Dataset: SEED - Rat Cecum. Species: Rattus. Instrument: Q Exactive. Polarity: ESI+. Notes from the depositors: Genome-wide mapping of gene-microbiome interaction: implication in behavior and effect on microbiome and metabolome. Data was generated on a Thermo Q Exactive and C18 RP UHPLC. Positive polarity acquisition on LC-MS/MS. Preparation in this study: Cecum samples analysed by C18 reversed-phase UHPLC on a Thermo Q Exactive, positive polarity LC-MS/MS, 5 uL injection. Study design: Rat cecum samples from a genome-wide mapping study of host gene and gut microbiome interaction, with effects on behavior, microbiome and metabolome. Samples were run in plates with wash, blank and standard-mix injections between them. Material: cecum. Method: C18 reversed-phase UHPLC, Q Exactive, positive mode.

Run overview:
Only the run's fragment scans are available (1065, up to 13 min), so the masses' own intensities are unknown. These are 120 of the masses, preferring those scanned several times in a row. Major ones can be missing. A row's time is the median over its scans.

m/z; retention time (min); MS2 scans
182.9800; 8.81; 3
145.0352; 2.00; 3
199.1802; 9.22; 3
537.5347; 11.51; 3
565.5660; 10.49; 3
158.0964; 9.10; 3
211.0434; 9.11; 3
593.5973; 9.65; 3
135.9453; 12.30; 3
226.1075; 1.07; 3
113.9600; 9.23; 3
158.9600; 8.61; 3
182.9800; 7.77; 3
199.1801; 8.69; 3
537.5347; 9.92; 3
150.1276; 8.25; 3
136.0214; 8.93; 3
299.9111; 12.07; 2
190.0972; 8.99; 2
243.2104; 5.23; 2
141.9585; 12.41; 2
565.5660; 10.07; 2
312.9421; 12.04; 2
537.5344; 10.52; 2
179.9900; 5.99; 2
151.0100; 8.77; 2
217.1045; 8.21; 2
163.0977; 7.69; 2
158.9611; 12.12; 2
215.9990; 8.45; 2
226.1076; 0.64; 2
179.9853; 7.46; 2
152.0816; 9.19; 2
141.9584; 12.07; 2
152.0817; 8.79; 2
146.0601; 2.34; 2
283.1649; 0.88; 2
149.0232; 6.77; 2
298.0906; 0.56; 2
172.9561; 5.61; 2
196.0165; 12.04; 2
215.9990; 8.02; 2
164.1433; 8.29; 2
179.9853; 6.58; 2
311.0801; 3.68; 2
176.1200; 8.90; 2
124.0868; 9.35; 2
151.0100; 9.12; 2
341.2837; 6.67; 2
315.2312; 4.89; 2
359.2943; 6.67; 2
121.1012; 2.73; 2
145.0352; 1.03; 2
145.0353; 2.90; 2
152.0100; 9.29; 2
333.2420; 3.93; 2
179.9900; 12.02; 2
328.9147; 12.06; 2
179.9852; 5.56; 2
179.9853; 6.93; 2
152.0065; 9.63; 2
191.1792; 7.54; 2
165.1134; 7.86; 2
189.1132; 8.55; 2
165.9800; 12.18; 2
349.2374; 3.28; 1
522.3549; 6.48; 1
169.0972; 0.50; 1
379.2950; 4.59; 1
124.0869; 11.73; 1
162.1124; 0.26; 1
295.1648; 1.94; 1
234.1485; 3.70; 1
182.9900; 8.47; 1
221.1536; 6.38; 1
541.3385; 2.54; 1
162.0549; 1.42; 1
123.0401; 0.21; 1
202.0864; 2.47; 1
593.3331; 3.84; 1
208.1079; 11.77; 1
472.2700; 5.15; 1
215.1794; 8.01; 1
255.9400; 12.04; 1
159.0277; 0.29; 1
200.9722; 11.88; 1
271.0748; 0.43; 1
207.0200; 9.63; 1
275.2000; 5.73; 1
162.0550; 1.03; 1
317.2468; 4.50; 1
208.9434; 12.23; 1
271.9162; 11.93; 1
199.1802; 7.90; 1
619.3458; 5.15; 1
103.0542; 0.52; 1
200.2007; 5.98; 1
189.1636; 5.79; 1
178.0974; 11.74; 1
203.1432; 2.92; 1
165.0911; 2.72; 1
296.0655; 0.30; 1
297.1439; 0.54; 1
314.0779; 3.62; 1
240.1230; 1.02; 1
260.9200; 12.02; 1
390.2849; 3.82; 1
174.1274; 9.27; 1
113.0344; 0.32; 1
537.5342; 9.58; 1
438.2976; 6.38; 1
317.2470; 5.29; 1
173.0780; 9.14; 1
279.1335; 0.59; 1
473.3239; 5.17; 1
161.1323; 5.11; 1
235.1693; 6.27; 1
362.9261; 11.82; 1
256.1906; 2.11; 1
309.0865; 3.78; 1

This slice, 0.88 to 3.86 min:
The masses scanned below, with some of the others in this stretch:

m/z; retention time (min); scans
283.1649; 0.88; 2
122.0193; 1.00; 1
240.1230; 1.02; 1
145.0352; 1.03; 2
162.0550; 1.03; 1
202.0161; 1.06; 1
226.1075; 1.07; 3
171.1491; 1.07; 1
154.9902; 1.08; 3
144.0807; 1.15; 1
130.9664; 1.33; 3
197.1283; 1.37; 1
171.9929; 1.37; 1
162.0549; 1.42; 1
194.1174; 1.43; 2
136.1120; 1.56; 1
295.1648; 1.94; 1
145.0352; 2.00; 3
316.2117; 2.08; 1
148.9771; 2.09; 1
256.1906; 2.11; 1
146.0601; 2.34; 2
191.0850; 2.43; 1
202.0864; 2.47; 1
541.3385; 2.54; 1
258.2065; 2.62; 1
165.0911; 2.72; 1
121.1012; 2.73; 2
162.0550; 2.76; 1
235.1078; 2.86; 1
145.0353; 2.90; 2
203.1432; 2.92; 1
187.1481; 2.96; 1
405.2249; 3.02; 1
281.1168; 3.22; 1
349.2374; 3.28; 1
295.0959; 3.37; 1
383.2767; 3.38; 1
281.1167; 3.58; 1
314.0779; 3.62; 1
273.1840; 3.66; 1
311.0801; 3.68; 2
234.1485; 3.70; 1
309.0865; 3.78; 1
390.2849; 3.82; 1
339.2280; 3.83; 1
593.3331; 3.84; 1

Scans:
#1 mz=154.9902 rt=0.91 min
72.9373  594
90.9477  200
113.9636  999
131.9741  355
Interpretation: Likely inorganic or metal-containing ion.

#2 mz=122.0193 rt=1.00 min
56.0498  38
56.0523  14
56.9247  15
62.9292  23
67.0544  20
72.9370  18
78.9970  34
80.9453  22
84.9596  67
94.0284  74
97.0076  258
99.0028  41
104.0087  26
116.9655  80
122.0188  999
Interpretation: Losses from the precursor: H2O to 104.0087.

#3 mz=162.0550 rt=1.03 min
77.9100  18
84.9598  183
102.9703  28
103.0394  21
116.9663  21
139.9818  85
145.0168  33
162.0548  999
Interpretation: Composition C9H8NO2+; not identified further.

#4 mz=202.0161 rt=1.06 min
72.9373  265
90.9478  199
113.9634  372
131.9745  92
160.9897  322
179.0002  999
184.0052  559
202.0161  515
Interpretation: Reads as iron adduct ion (FeC6H12NO3+).

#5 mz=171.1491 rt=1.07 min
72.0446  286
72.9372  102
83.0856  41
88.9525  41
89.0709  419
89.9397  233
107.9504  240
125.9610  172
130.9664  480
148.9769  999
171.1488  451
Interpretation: Best ion formula, uncertain: C9H19N2O+. Much of the strong signal is not assigned to this ion.

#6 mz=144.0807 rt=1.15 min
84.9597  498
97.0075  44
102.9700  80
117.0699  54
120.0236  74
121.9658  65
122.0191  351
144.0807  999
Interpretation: Likely inorganic or metal-containing ion. This scan alone may not settle the call.

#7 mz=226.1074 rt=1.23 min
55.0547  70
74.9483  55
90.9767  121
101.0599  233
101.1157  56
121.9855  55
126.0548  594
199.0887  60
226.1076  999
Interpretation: Best ion formula, uncertain: C11H16NO4+.
Fragment ions: 55.0547 C4H7+; 101.0599 C5H9O2+; 126.0548 C6H8NO2+; 226.1076 precursor
Possible structures for C11H15NO4 [M+H]+ (probability): 5-(3-hydroxy-2-methyl-4-oxo-1-pyridinyl)pentanoic acid, Cc1c(O)c(=O)ccn1CCCCC(=O)O: 0.35; other: 0.65

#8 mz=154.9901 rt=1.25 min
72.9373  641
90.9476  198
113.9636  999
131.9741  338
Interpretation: Likely inorganic or metal-containing ion.

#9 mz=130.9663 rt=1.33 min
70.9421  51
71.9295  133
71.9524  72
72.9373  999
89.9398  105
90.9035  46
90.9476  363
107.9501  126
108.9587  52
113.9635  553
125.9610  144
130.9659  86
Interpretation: Likely inorganic or metal-containing ion.

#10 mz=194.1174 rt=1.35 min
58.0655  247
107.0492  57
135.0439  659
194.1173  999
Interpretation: Tentatively (4-carboxyphenyl)methyl-trimethylazanium, C[N+](C)(C)Cc1ccc(C(=O)O)cc1 (C11H16NO2, [M]+).
Fragment ions: 58.0655 C3H8N+; 107.0492 C7H7O+ (C4H9NO lost); 135.0439 C8H7O2+ (C3H9N lost); 194.1173 precursor
Possible structures for C11H16NO2 [M]+ (probability): (4-carboxyphenyl)methyl-trimethylazanium, C[N+](C)(C)Cc1ccc(C(=O)O)cc1: 0.58; (3-carboxyphenyl)methyl-trimethylazanium, C[N+](C)(C)Cc1cccc(C(=O)O)c1: 0.06; other: 0.36

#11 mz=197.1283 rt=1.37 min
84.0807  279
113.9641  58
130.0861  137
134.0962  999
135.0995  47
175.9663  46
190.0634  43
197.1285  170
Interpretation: [M+H]+ of C10H16N2O2, probably alpha-Amino-1H-pyrrole-1-hexanoic acid, NC(CCCCn1cccc1)C(=O)O. Class: Carboxylic acids and derivatives.
Fragment ions: 84.0807 C5H10N+; 130.0861 C6H12NO2+ (C4H5N lost); 134.0962 C9H12N+ (CH5NO2 lost); 197.1285 precursor
Possible structures for C10H16N2O2 [M+H]+ (probability): alpha-Amino-1H-pyrrole-1-hexanoic acid, NC(CCCCn1cccc1)C(=O)O: 0.70; other: 0.30

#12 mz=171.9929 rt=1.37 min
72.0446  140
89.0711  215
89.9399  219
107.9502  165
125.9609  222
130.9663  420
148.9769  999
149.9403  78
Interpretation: Likely inorganic or metal-containing ion.

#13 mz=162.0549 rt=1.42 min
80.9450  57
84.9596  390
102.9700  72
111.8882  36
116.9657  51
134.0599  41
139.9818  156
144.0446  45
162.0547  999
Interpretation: Reads as magnesium adduct ion (MgC3H12N3OS+).

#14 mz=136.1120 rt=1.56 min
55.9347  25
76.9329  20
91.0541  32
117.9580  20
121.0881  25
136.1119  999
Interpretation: Composition C9H14N+; not identified further.

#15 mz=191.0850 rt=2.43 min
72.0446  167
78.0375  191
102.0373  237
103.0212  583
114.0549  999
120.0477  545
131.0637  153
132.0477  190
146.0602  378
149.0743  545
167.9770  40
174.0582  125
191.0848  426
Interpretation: Ion C7H15N2O2S+, likely [M+H]+ of C7H14N2O2S; structure open.
Fragment ions: 72.0446 C3H6NO+; 78.0375 C2H8NS+; 102.0373 C4H8NS+ (C3H7NO2 lost); 103.0212 C4H7OS+ (C3H8N2O lost); 114.0549 C5H8NO2+ (C2H7NS lost); 120.0477 C4H10NOS+ (C3H5NO lost); 131.0637 C5H11N2S+ (C2H4O2 lost); 132.0477 C5H10NOS+ (C2H5NO lost); 149.0743 C5H13N2OS+ (C2H2O lost); 174.0582 C7H12NO2S+ (NH3 lost); 191.0848 precursor
Possible structures for C7H14N2O2S [M+H]+ (probability): S-[2-(3-aminopropanoylamino)ethyl] ethanethioate, CC(=O)SCCNC(=O)CCN: 0.24; 3-acetamido-N-(2-sulfanylethyl)propanamide, CC(=O)NCCC(=O)NCCS: 0.05; CC(=O)NCCC(=O)SCCN (in silico): 0.04; other: 0.67

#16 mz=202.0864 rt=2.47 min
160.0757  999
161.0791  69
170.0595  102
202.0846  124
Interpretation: Composition C12H12NO2+; not identified further. Class: Indoles and derivatives.
Fragment ions: 160.0757 C10H10NO+ (C2H2O lost); 170.0595 C11H8NO+ (CH4O lost); 202.0846 precursor

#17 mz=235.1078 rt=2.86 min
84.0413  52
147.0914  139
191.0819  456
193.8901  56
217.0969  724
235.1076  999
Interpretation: Ion C12H15N2O3+, likely [M+H]+ of C12H14N2O3; structure open.
Fragment ions: 147.0914 C9H11N2+ (C3H4O3 lost); 191.0819 C10H11N2O2+ (C2H4O lost); 217.0969 C12H13N2O2+ (H2O lost); 235.1076 precursor
Possible structures for C12H14N2O3 [M+H]+ (probability): 4-(2-hydroxyethyl)-6,7-dimethyl-1H-quinoxaline-2,3-dione, Cc1cc2[nH]c(=O)c(=O)n(CCO)c2cc1C: 0.12; other: 0.88

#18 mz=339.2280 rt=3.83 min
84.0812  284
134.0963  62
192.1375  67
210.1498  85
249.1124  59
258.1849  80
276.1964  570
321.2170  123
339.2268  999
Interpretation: Ion C18H31N2O4+, likely [M+H]+ of C18H30N2O4; structure open.
Fragment ions: 84.0812 C5H10N+; 134.0963 C9H12N+; 192.1375 C12H18NO+; 258.1849 C17H24NO+; 276.1964 C17H26NO2+ (CH5NO2 lost); 321.2170 C18H29N2O3+ (H2O lost); 339.2268 precursor

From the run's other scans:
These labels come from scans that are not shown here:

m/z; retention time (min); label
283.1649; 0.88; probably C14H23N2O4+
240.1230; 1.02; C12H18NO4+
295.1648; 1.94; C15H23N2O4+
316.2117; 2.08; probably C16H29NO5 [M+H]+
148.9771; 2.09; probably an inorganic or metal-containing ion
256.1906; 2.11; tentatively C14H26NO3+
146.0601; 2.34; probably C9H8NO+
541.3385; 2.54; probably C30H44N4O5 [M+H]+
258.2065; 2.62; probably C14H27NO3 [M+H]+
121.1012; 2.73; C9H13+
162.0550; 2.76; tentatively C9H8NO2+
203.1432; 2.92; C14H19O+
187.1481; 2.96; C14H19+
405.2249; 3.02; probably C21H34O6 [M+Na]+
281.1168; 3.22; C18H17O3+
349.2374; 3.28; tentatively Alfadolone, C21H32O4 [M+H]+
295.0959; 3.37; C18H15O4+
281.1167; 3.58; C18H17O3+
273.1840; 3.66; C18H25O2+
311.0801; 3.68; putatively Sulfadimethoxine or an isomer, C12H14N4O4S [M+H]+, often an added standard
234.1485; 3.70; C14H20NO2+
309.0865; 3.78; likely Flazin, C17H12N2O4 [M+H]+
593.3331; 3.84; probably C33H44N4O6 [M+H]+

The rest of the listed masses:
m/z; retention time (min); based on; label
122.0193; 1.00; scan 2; not assigned
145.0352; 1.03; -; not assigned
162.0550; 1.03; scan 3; probably C9H8NO2+
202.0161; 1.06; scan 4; probably an iron adduct ion
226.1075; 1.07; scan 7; tentatively C11H16NO4+
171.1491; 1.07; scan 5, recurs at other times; tentatively C9H19N2O+ (the spectrum may be mixed) (perhaps background, or a peak's tail)
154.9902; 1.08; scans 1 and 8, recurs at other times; probably an inorganic or metal-containing ion (perhaps background, or a peak's tail)
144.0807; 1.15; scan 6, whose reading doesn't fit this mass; not assigned
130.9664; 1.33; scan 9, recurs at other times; probably an inorganic or metal-containing ion (perhaps background, or a peak's tail)
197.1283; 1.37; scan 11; likely alpha-Amino-1H-pyrrole-1-hexanoic acid, C10H16N2O2 [M+H]+
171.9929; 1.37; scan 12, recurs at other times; probably an inorganic or metal-containing ion (perhaps background, or a peak's tail)
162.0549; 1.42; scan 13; probably a magnesium adduct ion
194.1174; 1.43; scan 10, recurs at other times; tentatively (4-carboxyphenyl)methyl-trimethylazanium, C11H16NO2 [M]+, usually a lab contaminant (perhaps background, or a peak's tail)
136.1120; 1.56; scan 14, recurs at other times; probably C9H14N+ (perhaps background, or a peak's tail)
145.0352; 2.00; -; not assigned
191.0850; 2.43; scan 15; probably C7H14N2O2S [M+H]+
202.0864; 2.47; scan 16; C12H12NO2+
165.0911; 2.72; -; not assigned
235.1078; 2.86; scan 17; probably C12H14N2O3 [M+H]+
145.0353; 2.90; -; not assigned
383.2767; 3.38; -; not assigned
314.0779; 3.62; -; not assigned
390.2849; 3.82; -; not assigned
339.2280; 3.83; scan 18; probably C18H30N2O4 [M+H]+